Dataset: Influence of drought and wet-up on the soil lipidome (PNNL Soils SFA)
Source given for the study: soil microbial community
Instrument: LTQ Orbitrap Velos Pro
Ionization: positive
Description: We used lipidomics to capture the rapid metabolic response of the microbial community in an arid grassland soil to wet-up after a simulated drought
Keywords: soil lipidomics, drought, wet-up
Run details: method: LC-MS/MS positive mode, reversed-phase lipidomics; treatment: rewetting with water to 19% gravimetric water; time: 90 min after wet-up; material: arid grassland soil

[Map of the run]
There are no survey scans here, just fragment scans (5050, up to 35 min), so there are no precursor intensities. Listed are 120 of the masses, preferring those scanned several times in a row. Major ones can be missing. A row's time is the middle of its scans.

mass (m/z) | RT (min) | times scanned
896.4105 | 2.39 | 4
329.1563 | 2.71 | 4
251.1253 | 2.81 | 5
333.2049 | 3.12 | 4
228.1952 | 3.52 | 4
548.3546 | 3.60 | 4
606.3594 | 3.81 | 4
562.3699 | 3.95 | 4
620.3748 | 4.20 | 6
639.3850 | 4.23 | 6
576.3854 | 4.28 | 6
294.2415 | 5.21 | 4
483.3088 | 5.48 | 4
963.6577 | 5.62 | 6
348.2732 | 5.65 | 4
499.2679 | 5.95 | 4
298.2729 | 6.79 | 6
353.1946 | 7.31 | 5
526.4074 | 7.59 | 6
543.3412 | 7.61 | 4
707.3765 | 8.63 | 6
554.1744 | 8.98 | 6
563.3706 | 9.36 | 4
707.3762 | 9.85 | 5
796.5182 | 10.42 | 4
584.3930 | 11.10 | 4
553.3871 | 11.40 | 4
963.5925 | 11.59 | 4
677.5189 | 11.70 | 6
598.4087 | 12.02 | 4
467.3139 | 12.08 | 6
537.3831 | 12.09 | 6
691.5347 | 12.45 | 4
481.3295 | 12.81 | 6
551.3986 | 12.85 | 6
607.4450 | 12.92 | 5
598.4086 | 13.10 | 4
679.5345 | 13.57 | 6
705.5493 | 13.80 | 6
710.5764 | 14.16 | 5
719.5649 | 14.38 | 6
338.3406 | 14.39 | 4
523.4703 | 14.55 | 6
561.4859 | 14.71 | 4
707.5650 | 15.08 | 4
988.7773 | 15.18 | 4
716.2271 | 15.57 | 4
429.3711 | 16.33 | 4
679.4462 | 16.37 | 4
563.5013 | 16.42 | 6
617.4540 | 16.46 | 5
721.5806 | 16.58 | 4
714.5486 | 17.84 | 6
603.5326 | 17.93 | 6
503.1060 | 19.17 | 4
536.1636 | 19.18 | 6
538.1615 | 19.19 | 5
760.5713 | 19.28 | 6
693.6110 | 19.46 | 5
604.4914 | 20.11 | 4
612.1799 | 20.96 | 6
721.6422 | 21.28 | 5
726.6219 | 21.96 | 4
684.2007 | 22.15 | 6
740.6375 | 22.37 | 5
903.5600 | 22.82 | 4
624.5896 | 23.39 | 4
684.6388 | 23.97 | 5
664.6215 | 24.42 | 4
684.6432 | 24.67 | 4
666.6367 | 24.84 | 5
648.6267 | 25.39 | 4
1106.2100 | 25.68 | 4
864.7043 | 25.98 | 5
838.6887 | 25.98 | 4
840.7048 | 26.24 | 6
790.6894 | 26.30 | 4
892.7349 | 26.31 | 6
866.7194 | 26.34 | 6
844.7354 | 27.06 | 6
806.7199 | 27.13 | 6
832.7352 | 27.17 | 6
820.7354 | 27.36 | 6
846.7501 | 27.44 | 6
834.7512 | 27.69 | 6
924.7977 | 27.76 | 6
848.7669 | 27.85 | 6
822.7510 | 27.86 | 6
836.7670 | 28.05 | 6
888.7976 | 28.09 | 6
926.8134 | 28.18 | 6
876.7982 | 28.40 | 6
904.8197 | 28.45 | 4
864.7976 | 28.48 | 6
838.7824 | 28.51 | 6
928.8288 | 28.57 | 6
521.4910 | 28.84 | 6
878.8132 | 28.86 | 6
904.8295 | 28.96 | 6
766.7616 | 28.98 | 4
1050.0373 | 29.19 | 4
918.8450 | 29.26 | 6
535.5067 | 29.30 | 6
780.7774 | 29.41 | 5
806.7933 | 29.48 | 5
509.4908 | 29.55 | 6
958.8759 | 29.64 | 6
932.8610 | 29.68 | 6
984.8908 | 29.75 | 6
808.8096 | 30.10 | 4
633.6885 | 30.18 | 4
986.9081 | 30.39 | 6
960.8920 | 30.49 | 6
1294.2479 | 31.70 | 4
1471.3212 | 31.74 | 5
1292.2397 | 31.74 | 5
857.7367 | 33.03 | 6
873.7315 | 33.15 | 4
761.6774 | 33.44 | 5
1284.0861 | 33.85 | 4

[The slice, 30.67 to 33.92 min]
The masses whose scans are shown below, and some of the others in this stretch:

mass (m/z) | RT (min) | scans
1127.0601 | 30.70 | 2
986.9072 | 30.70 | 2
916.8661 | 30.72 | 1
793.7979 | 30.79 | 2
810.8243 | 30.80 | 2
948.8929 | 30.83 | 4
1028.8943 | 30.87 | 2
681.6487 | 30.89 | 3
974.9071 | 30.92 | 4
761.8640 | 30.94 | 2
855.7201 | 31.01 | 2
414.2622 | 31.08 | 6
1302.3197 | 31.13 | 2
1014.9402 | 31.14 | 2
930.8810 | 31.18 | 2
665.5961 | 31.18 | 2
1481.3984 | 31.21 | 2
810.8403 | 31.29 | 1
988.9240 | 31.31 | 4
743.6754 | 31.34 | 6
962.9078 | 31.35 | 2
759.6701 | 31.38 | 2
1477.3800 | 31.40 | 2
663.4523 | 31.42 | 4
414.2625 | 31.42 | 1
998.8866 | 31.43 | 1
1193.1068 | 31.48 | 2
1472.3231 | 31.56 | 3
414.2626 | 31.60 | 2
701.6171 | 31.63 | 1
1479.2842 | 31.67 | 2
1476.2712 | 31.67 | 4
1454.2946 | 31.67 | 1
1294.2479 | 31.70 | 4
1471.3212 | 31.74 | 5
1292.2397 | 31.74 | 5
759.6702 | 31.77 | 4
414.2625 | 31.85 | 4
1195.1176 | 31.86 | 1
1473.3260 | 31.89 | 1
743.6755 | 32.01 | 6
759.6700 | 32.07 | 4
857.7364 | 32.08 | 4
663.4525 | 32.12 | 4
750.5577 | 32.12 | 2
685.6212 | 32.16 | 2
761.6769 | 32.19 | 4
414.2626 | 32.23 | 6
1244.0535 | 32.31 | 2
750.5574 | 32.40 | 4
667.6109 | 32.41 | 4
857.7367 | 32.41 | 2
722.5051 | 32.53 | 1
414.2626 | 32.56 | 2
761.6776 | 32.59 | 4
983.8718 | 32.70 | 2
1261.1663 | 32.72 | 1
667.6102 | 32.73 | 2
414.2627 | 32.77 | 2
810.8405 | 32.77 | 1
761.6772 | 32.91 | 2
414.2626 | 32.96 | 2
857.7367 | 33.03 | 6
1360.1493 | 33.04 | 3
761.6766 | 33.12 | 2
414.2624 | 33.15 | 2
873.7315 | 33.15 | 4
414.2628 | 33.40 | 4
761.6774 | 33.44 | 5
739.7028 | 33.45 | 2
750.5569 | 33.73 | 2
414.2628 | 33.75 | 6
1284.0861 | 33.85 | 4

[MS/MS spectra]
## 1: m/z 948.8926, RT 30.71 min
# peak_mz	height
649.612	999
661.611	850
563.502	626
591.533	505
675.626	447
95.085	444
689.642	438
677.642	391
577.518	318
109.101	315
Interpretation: [M+NH4]+ of TG 57:1, C60H114O6 (rule-based lipid annotation).
Peak assignments: m/z 95.085 C7H11+ | m/z 109.101 C8H13+ | m/z 563.502 C36H67O4+ | m/z 577.518 C37H69O4+ | m/z 591.533 C38H71O4+ | m/z 649.612 C42H81O4+ | m/z 661.611 C43H81O4+ | m/z 675.626 C44H83O4+ | m/z 677.642 C44H85O4+ | m/z 689.642 C45H85O4+

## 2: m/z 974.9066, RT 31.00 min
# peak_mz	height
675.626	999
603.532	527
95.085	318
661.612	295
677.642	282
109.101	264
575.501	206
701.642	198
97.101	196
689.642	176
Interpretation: [M+NH4]+ of TG 59:2, C62H116O6 (rule-based lipid annotation).
Peak assignments: m/z 95.085 C7H11+ | m/z 97.101 C7H13+ | m/z 109.101 C8H13+ | m/z 575.501 C37H67O4+ | m/z 603.532 C39H71O4+ | m/z 661.612 C43H81O4+ | m/z 675.626 C44H83O4+ | m/z 677.642 C44H85O4+ | m/z 689.642 C45H85O4+ | m/z 701.642 C46H85O4+

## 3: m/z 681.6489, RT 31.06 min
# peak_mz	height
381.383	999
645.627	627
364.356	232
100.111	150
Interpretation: Tentatively CCCCCCC(O)CCCCCCCCCCC(=O)NCCCCCCNC(=O)CCCCCCCCCCC(O)CCCCCC or a related isomer (C42H84N2O4, [M+H]+). Estimated probability 0.59. Class: Fatty Acyls.
Peak assignments: m/z 100.111 C6H14N+ | m/z 364.356 C24H46NO+ | m/z 381.383 C24H49N2O+ | m/z 645.627 C42H81N2O2+

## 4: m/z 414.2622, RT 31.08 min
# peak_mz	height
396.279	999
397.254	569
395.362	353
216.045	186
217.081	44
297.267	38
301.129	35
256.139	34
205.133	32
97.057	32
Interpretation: Best ion formula, uncertain: C25H36NO4+. Much of the strong signal is not assigned to this ion.

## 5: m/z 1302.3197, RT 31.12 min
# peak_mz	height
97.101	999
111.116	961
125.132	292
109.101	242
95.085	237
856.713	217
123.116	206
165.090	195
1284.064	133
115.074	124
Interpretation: Small ions: 125.132 C9H17+, 123.116 C9H15+, 111.116 C8H15+, 109.101 C8H13+, 97.101 C7H13+, 95.085 C7H11+. No formula scored well. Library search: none.

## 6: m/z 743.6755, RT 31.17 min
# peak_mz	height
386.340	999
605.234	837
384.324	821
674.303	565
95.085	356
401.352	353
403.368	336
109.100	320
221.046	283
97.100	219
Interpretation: Best ion formula, uncertain: C49H88N2NaO+. A better scan would help confirm this. Estimated probability 0.68.
Peak assignments: m/z 95.085 C7H11+ | m/z 97.100 C7H13+ | m/z 109.100 C8H13+ | m/z 384.324 C26H42NO+ | m/z 386.340 C26H44NO+ | m/z 401.352 C26H45N2O+ | m/z 403.368 C26H47N2O+

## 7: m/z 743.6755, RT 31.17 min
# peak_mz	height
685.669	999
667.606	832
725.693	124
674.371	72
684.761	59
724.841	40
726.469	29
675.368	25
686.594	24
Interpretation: Best ion formula, uncertain: C49H88N2NaO+. A better scan would help confirm this.

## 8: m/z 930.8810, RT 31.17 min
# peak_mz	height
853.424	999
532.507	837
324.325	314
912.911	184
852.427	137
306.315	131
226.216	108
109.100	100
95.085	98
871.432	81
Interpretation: Best ion formula, uncertain: C60H116NO5+. This ion alone may not settle the call. Estimated probability 0.69.
Peak assignments: m/z 95.085 C7H11+ | m/z 109.100 C8H13+ | m/z 226.216 C14H28NO+ | m/z 306.315 C21H40N+ | m/z 324.325 C21H42NO+ | m/z 532.507 C35H66NO2+

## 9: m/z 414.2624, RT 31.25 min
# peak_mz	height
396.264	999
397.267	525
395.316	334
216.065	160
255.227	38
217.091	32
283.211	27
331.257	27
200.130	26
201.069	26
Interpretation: The ion is C25H36NO4+. A better scan would help confirm this. Much of the strong signal is not assigned to this ion.

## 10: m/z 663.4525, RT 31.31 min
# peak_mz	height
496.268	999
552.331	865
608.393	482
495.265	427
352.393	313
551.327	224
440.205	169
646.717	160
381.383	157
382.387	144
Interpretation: The ion is C42H64O4P+. Much of the strong signal is not assigned to this ion.

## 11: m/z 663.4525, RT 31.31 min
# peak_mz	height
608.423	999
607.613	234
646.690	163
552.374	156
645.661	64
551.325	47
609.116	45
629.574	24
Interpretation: The ion is C42H64O4P+. A better scan would help confirm this.

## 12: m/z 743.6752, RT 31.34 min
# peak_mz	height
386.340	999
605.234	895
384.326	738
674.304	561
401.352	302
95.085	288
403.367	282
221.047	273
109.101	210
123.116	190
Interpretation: Small ions: 123.116 C9H15+, 109.101 C8H13+, 95.085 C7H11+. No formula scored well. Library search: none.

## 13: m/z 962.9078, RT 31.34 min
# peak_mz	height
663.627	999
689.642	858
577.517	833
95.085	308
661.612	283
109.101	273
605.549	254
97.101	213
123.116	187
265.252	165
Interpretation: [M+NH4]+ of TG 58:1, C61H116O6 (rule-based lipid annotation).
Peak assignments: m/z 95.085 C7H11+ | m/z 97.101 C7H13+ | m/z 109.101 C8H13+ | m/z 123.116 C9H15+ | m/z 265.252 C18H33O+ | m/z 577.517 C37H69O4+ | m/z 605.549 C39H73O4+ | m/z 661.612 C43H81O4+ | m/z 663.627 C43H83O4+ | m/z 689.642 C45H85O4+

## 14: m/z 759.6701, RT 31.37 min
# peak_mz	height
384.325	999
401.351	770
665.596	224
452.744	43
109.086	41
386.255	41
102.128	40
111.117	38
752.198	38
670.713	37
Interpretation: Ranked ion formulas (unconfirmed): C44H92N2O5P+ 0.12. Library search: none.

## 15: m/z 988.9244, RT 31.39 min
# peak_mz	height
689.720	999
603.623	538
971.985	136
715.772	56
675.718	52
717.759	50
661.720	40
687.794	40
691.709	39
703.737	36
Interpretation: Best ion formula, uncertain: C63H122NO6+. A better scan would help confirm this.

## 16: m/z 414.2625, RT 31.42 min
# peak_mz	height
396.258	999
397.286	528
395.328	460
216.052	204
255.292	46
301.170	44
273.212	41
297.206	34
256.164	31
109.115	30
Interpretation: Best ion formula, uncertain: C25H36NO4+.

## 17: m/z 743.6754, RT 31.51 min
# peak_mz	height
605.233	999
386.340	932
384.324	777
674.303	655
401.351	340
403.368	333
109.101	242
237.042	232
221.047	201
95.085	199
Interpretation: Small ions: 109.101 C8H13+, 95.085 C7H11+. No formula scored well. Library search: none.

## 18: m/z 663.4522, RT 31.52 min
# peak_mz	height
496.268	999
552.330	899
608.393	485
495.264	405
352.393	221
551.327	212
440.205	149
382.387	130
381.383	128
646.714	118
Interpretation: The ion is C42H64O4P+. Much of the strong signal is not assigned to this ion.

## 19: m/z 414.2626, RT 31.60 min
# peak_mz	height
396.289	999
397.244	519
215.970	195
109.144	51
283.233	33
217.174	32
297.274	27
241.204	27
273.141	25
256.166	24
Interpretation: The ion is C25H36NO4+. A better scan would help confirm this. Much of the strong signal is not assigned to this ion.

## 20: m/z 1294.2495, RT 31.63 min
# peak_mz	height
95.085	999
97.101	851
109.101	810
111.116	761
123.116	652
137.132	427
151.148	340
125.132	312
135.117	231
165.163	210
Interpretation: Small ions: 165.163 C12H21+, 151.148 C11H19+, 137.132 C10H17+, 135.117 C10H15+, 125.132 C9H17+, 123.116 C9H15+, 111.116 C8H15+, 109.101 C8H13+, 97.101 C7H13+, 95.085 C7H11+. No formula scored well. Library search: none.

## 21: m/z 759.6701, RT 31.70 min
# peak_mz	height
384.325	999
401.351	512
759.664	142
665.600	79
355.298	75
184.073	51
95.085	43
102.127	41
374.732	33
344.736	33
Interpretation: Ranked ion formulas (unconfirmed): C44H92N2O5P+ 0.24; C51H87N2O2+ 0.11. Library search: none.

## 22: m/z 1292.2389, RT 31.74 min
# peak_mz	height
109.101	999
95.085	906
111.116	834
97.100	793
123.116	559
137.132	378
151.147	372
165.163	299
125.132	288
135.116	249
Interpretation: Small ions: 165.163 C12H21+, 151.147 C11H19+, 137.132 C10H17+, 135.116 C10H15+, 125.132 C9H17+, 123.116 C9H15+, 111.116 C8H15+, 109.101 C8H13+, 97.100 C7H13+, 95.085 C7H11+. No formula scored well. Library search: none.

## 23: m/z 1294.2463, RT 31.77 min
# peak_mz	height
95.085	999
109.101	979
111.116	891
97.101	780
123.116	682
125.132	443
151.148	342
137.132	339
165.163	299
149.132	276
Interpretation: Small ions: 165.163 C12H21+, 151.148 C11H19+, 149.132 C11H17+, 137.132 C10H17+, 125.132 C9H17+, 123.116 C9H15+, 111.116 C8H15+, 109.101 C8H13+, 97.101 C7H13+, 95.085 C7H11+. No formula scored well. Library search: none.

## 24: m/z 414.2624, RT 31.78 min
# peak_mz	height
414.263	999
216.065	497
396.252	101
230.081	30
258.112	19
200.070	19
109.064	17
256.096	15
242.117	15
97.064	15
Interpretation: Likely formula C25H35NO4 ([M+H]+, ion C25H36NO4+). Estimated probability 0.99.
Peak assignments: m/z 216.065 C12H10NO3+ | m/z 230.081 C13H12NO3+ | m/z 396.252 C25H34NO3+ | m/z 414.263 C25H36NO4+ precursor
Possible structures for C25H35NO4 [M+H]+ (probability): 0.21 CCC(C)CC(C)CCC1CCCC(c2c(O)c(-c3ccc(O)cc3)c[nH]c2=O)O1 | 0.04 CCC(C)CC(C)CCC1CCCC(c2c(O)c(-c3ccccc3)cn(O)c2=O)O1 (in silico) | 0.75 none of these

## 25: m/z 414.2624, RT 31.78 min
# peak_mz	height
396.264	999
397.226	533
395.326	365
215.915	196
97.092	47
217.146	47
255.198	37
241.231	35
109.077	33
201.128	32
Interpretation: The ion is C25H36NO4+. A better scan would help confirm this.

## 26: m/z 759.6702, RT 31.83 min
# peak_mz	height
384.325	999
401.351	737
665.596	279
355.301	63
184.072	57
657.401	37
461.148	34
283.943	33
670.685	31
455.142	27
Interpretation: Ranked ion formulas (unconfirmed): C44H92N2O5P+ 0.12. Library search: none.

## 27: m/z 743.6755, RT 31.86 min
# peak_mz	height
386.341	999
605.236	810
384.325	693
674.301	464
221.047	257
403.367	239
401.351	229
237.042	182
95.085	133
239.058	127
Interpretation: Best ion formula, uncertain: C49H88N2NaO+. A better scan would help confirm this. Estimated probability 0.79.
Peak assignments: m/z 95.085 C7H11+ | m/z 384.325 C26H42NO+ | m/z 386.341 C26H44NO+ | m/z 401.351 C26H45N2O+ | m/z 403.367 C26H47N2O+

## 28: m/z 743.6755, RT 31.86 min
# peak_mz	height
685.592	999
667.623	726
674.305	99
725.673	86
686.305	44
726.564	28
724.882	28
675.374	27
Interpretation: Best ion formula, uncertain: C49H88N2NaO+. A better scan would help confirm this. Much of the strong signal is not assigned to this ion.

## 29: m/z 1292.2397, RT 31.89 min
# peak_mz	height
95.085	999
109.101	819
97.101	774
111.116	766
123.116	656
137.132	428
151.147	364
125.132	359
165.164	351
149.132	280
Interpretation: Small ions: 165.164 C12H21+, 151.147 C11H19+, 149.132 C11H17+, 137.132 C10H17+, 125.132 C9H17+, 123.116 C9H15+, 111.116 C8H15+, 109.101 C8H13+, 97.101 C7H13+, 95.085 C7H11+. No formula scored well. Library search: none.

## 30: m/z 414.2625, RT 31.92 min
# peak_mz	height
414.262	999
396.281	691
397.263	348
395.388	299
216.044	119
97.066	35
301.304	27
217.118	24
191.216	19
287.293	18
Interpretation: The ion is C25H36NO4+. A better scan would help confirm this.

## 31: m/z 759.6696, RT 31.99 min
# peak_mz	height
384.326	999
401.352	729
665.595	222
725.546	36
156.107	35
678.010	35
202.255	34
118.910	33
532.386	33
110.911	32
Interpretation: Ranked ion formulas (unconfirmed): C51H87N2O2+ 0.12; C46H87N4O4+ 0.09; C44H92N2O5P+ 0.08. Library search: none.

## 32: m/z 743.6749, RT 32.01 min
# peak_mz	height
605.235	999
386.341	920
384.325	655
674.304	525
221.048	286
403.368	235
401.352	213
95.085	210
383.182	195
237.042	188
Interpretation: Best ion formula, uncertain: C49H88N2NaO+. A better scan would help confirm this. Estimated probability 0.79.
Peak assignments: m/z 95.085 C7H11+ | m/z 384.325 C26H42NO+ | m/z 386.341 C26H44NO+ | m/z 401.352 C26H45N2O+ | m/z 403.368 C26H47N2O+

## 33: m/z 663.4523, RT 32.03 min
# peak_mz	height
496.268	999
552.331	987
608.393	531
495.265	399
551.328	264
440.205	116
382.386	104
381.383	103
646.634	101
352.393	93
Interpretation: The ion is C42H64O4P+. Much of the strong signal is not assigned to this ion.

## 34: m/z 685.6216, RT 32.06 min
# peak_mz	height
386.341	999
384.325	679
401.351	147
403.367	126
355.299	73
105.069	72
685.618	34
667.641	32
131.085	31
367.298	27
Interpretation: Best ion formula, uncertain: C44H81N2O3+. Estimated probability 0.67.
Peak assignments: m/z 105.069 C8H9+ | m/z 355.299 C25H39O+ | m/z 384.325 C26H42NO+ | m/z 386.341 C26H44NO+ | m/z 401.351 C26H45N2O+ | m/z 403.367 C26H47N2O+ | m/z 685.618 C44H81N2O3+ precursor
Possible structures for C44H80N2O3 [M+H]+ (probability): 0.15 CCCCCCCCCCCCCCCCCC(=O)NCc1cccc(CNC(=O)CCCCCCCCCCC(O)CCCCCC)c1 | 0.04 CCCCCCCCCCCCCCCCCC(=O)NCc1ccc(CNC(=O)CCCCCCCCCCC(O)CCCCCC)cc1 (in silico) | 0.81 none of these

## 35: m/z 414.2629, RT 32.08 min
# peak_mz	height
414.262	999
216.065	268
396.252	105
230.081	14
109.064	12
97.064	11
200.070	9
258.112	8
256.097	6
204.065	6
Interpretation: Likely formula C25H35NO4 ([M+H]+, ion C25H36NO4+). Estimated probability 0.99.
Peak assignments: m/z 109.064 C7H9O+ | m/z 216.065 C12H10NO3+ | m/z 230.081 C13H12NO3+ | m/z 396.252 C25H34NO3+ | m/z 414.262 C25H36NO4+ precursor
Possible structures for C25H35NO4 [M+H]+ (probability): 0.21 CCC(C)CC(C)CCC1CCCC(c2c(O)c(-c3ccc(O)cc3)c[nH]c2=O)O1 | 0.04 CCC(C)CC(C)CCC1CCCC(c2c(O)c(-c3ccccc3)cn(O)c2=O)O1 (in silico) | 0.75 none of these

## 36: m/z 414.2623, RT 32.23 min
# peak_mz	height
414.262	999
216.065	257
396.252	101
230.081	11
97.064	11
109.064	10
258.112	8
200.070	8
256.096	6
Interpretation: Likely formula C25H35NO4 ([M+H]+, ion C25H36NO4+). Estimated probability 0.99.
Peak assignments: m/z 97.064 C6H9O+ | m/z 216.065 C12H10NO3+ | m/z 230.081 C13H12NO3+ | m/z 396.252 C25H34NO3+ | m/z 414.262 C25H36NO4+ precursor
Possible structures for C25H35NO4 [M+H]+ (probability): 0.21 CCC(C)CC(C)CCC1CCCC(c2c(O)c(-c3ccc(O)cc3)c[nH]c2=O)O1 | 0.04 CCC(C)CC(C)CCC1CCCC(c2c(O)c(-c3ccccc3)cn(O)c2=O)O1 (in silico) | 0.75 none of these

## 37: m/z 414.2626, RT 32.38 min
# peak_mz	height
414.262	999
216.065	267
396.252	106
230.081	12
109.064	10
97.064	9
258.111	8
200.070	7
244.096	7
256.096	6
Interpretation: Likely formula C25H35NO4 ([M+H]+, ion C25H36NO4+). Estimated probability 0.99.
Peak assignments: m/z 216.065 C12H10NO3+ | m/z 230.081 C13H12NO3+ | m/z 396.252 C25H34NO3+ | m/z 414.262 C25H36NO4+ precursor
Possible structures for C25H35NO4 [M+H]+ (probability): 0.21 CCC(C)CC(C)CCC1CCCC(c2c(O)c(-c3ccc(O)cc3)c[nH]c2=O)O1 | 0.04 CCC(C)CC(C)CCC1CCCC(c2c(O)c(-c3ccccc3)cn(O)c2=O)O1 (in silico) | 0.75 none of these

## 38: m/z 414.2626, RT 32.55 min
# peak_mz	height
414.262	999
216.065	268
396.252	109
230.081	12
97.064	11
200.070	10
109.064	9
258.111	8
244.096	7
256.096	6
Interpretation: Likely formula C25H35NO4 ([M+H]+, ion C25H36NO4+). Estimated probability 0.99.
Peak assignments: m/z 97.064 C6H9O+ | m/z 216.065 C12H10NO3+ | m/z 230.081 C13H12NO3+ | m/z 396.252 C25H34NO3+ | m/z 414.262 C25H36NO4+ precursor
Possible structures for C25H35NO4 [M+H]+ (probability): 0.21 CCC(C)CC(C)CCC1CCCC(c2c(O)c(-c3ccc(O)cc3)c[nH]c2=O)O1 | 0.04 CCC(C)CC(C)CCC1CCCC(c2c(O)c(-c3ccccc3)cn(O)c2=O)O1 (in silico) | 0.75 none of these

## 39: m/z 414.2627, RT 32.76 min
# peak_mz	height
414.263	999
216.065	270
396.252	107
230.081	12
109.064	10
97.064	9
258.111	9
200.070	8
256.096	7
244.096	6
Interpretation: Likely formula C25H35NO4 ([M+H]+, ion C25H36NO4+). Estimated probability 0.99.
Peak assignments: m/z 216.065 C12H10NO3+ | m/z 230.081 C13H12NO3+ | m/z 396.252 C25H34NO3+ | m/z 414.263 C25H36NO4+ precursor
Possible structures for C25H35NO4 [M+H]+ (probability): 0.21 CCC(C)CC(C)CCC1CCCC(c2c(O)c(-c3ccc(O)cc3)c[nH]c2=O)O1 | 0.04 CCC(C)CC(C)CCC1CCCC(c2c(O)c(-c3ccccc3)cn(O)c2=O)O1 (in silico) | 0.75 none of these

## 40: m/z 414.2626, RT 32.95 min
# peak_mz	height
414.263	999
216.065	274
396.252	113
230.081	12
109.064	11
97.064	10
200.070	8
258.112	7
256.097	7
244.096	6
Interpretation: Likely formula C25H35NO4 ([M+H]+, ion C25H36NO4+). Estimated probability 0.99.
Peak assignments: m/z 109.064 C7H9O+ | m/z 216.065 C12H10NO3+ | m/z 230.081 C13H12NO3+ | m/z 396.252 C25H34NO3+ | m/z 414.263 C25H36NO4+ precursor
Possible structures for C25H35NO4 [M+H]+ (probability): 0.21 CCC(C)CC(C)CCC1CCCC(c2c(O)c(-c3ccc(O)cc3)c[nH]c2=O)O1 | 0.04 CCC(C)CC(C)CCC1CCCC(c2c(O)c(-c3ccccc3)cn(O)c2=O)O1 (in silico) | 0.75 none of these

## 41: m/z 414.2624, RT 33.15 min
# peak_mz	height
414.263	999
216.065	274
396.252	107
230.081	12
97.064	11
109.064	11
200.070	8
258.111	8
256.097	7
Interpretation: Likely formula C25H35NO4 ([M+H]+, ion C25H36NO4+). Estimated probability 0.99.
Peak assignments: m/z 216.065 C12H10NO3+ | m/z 230.081 C13H12NO3+ | m/z 396.252 C25H34NO3+ | m/z 414.263 C25H36NO4+ precursor
Possible structures for C25H35NO4 [M+H]+ (probability): 0.21 CCC(C)CC(C)CCC1CCCC(c2c(O)c(-c3ccc(O)cc3)c[nH]c2=O)O1 | 0.04 CCC(C)CC(C)CCC1CCCC(c2c(O)c(-c3ccccc3)cn(O)c2=O)O1 (in silico) | 0.75 none of these

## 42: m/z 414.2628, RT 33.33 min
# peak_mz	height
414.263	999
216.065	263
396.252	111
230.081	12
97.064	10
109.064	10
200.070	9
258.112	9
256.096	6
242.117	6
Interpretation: Likely formula C25H35NO4 ([M+H]+, ion C25H36NO4+). Estimated probability 0.99.
Peak assignments: m/z 216.065 C12H10NO3+ | m/z 230.081 C13H12NO3+ | m/z 396.252 C25H34NO3+ | m/z 414.263 C25H36NO4+ precursor
Possible structures for C25H35NO4 [M+H]+ (probability): 0.21 CCC(C)CC(C)CCC1CCCC(c2c(O)c(-c3ccc(O)cc3)c[nH]c2=O)O1 | 0.04 CCC(C)CC(C)CCC1CCCC(c2c(O)c(-c3ccccc3)cn(O)c2=O)O1 (in silico) | 0.75 none of these

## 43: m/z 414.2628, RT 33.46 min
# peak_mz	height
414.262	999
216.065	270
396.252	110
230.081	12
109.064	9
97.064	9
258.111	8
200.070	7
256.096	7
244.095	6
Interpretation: Likely formula C25H35NO4 ([M+H]+, ion C25H36NO4+). Estimated probability 0.99.
Peak assignments: m/z 216.065 C12H10NO3+ | m/z 230.081 C13H12NO3+ | m/z 396.252 C25H34NO3+ | m/z 414.262 C25H36NO4+ precursor
Possible structures for C25H35NO4 [M+H]+ (probability): 0.21 CCC(C)CC(C)CCC1CCCC(c2c(O)c(-c3ccc(O)cc3)c[nH]c2=O)O1 | 0.04 CCC(C)CC(C)CCC1CCCC(c2c(O)c(-c3ccccc3)cn(O)c2=O)O1 (in silico) | 0.75 none of these

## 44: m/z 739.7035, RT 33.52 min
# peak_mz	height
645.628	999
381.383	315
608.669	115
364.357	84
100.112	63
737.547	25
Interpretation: The ion is best explained as C49H91N2O2+.
Peak assignments: m/z 100.112 C6H14N+ | m/z 364.357 C24H46NO+ | m/z 381.383 C24H49N2O+ | m/z 608.669 C41H86NO+ | m/z 645.628 C42H81N2O2+

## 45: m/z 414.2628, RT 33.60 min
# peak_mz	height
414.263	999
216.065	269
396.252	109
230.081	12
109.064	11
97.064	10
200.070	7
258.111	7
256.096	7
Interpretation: Likely formula C25H35NO4 ([M+H]+, ion C25H36NO4+). Estimated probability 0.99.
Peak assignments: m/z 109.064 C7H9O+ | m/z 216.065 C12H10NO3+ | m/z 230.081 C13H12NO3+ | m/z 396.252 C25H34NO3+ | m/z 414.263 C25H36NO4+ precursor
Possible structures for C25H35NO4 [M+H]+ (probability): 0.21 CCC(C)CC(C)CCC1CCCC(c2c(O)c(-c3ccc(O)cc3)c[nH]c2=O)O1 | 0.04 CCC(C)CC(C)CCC1CCCC(c2c(O)c(-c3ccccc3)cn(O)c2=O)O1 (in silico) | 0.75 none of these

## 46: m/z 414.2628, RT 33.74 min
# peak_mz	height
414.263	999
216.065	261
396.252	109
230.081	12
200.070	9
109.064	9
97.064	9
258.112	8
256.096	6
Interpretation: Likely formula C25H35NO4 ([M+H]+, ion C25H36NO4+). Estimated probability 0.99.
Peak assignments: m/z 216.065 C12H10NO3+ | m/z 230.081 C13H12NO3+ | m/z 396.252 C25H34NO3+ | m/z 414.263 C25H36NO4+ precursor
Possible structures for C25H35NO4 [M+H]+ (probability): 0.21 CCC(C)CC(C)CCC1CCCC(c2c(O)c(-c3ccc(O)cc3)c[nH]c2=O)O1 | 0.04 CCC(C)CC(C)CCC1CCCC(c2c(O)c(-c3ccccc3)cn(O)c2=O)O1 (in silico) | 0.75 none of these

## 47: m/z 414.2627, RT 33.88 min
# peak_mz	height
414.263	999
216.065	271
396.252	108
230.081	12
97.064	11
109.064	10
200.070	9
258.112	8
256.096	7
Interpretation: Likely formula C25H35NO4 ([M+H]+, ion C25H36NO4+). Estimated probability 0.99.
Peak assignments: m/z 97.064 C6H9O+ | m/z 216.065 C12H10NO3+ | m/z 230.081 C13H12NO3+ | m/z 396.252 C25H34NO3+ | m/z 414.263 C25H36NO4+ precursor
Possible structures for C25H35NO4 [M+H]+ (probability): 0.21 CCC(C)CC(C)CCC1CCCC(c2c(O)c(-c3ccc(O)cc3)c[nH]c2=O)O1 | 0.04 CCC(C)CC(C)CCC1CCCC(c2c(O)c(-c3ccccc3)cn(O)c2=O)O1 (in silico) | 0.75 none of these

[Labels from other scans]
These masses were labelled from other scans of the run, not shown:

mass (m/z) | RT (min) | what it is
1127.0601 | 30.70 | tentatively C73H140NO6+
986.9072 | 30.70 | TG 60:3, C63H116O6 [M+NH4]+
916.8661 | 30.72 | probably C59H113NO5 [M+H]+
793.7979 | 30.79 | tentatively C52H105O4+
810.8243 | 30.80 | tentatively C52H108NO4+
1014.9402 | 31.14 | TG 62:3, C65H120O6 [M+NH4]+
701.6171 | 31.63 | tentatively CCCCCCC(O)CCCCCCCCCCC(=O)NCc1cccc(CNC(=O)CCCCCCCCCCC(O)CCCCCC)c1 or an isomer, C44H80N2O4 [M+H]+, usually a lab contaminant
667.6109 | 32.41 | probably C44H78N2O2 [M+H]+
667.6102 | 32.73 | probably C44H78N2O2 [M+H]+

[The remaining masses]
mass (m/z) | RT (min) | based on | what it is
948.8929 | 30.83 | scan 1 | TG 57:1, C60H114O6 [M+NH4]+
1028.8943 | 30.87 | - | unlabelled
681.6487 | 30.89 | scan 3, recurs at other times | tentatively CCCCCCC(O)CCCCCCCCCCC(=O)NCCCCCCNC(=O)CCCCCCCCCCC(O)CCCCCC or an isomer, C42H84N2O4 [M+H]+, usually a lab contaminant (perhaps background, or a peak's tail)
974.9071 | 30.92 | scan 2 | TG 59:2, C62H116O6 [M+NH4]+
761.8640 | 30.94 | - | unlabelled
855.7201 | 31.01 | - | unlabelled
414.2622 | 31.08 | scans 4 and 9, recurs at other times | tentatively C25H36NO4+ (the spectrum may be mixed) (perhaps background, or a peak's tail)
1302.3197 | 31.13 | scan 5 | unlabelled
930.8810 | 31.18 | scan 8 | tentatively C60H116NO5+
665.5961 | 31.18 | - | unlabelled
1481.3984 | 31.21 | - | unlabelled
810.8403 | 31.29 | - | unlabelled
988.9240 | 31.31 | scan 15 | tentatively C63H122NO6+
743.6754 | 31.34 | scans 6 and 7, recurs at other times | tentatively C49H88N2NaO+ (perhaps background, or a peak's tail)
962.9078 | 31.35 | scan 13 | TG 58:1, C61H116O6 [M+NH4]+
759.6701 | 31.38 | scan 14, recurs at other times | unlabelled (perhaps background, or a peak's tail)
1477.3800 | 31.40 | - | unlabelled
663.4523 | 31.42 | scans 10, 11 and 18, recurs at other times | probably C42H64O4P+ (the spectrum may be mixed) (perhaps background, or a peak's tail)
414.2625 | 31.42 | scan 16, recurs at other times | tentatively C25H36NO4+ (perhaps background, or a peak's tail)
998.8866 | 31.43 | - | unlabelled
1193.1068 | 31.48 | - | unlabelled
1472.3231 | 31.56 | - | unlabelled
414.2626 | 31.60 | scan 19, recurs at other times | probably C25H36NO4+ (the spectrum may be mixed) (perhaps background, or a peak's tail)
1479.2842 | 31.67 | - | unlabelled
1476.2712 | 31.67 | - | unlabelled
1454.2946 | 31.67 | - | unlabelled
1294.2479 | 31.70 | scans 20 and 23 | unlabelled
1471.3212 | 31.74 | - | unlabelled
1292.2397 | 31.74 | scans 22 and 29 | unlabelled
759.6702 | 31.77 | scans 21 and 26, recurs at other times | unlabelled (perhaps background, or a peak's tail)
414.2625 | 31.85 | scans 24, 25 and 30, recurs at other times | probably C25H35NO4 [M+H]+ (perhaps background, or a peak's tail)
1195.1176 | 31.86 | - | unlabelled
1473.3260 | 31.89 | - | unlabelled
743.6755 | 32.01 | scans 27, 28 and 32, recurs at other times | tentatively C49H88N2NaO+ (perhaps background, or a peak's tail)
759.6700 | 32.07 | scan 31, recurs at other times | unlabelled (perhaps background, or a peak's tail)
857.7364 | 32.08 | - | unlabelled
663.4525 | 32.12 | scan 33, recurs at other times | probably C42H64O4P+ (the spectrum may be mixed) (perhaps background, or a peak's tail)
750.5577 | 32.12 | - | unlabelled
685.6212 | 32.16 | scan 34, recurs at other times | tentatively C44H81N2O3+ (perhaps background, or a peak's tail)
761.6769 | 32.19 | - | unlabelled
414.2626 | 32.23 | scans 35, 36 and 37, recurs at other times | probably C25H35NO4 [M+H]+ (perhaps background, or a peak's tail)
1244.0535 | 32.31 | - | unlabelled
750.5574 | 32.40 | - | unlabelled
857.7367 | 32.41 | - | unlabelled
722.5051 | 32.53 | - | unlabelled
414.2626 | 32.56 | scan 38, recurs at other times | probably C25H35NO4 [M+H]+ (perhaps background, or a peak's tail)
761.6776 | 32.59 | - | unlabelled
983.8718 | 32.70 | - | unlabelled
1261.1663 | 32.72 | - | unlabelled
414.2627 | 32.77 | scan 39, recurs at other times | probably C25H35NO4 [M+H]+ (perhaps background, or a peak's tail)
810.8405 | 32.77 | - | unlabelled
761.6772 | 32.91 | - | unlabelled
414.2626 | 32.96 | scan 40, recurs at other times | probably C25H35NO4 [M+H]+ (perhaps background, or a peak's tail)
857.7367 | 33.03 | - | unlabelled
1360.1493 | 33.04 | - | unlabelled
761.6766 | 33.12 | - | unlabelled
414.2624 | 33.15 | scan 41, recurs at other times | probably C25H35NO4 [M+H]+ (perhaps background, or a peak's tail)
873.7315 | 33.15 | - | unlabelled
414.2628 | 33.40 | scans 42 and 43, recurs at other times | probably C25H35NO4 [M+H]+ (perhaps background, or a peak's tail)
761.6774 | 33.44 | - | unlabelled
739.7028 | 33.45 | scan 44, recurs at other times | C49H91N2O2+ (perhaps background, or a peak's tail)
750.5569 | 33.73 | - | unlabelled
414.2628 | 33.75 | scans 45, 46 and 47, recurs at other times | probably C25H35NO4 [M+H]+ (perhaps background, or a peak's tail)
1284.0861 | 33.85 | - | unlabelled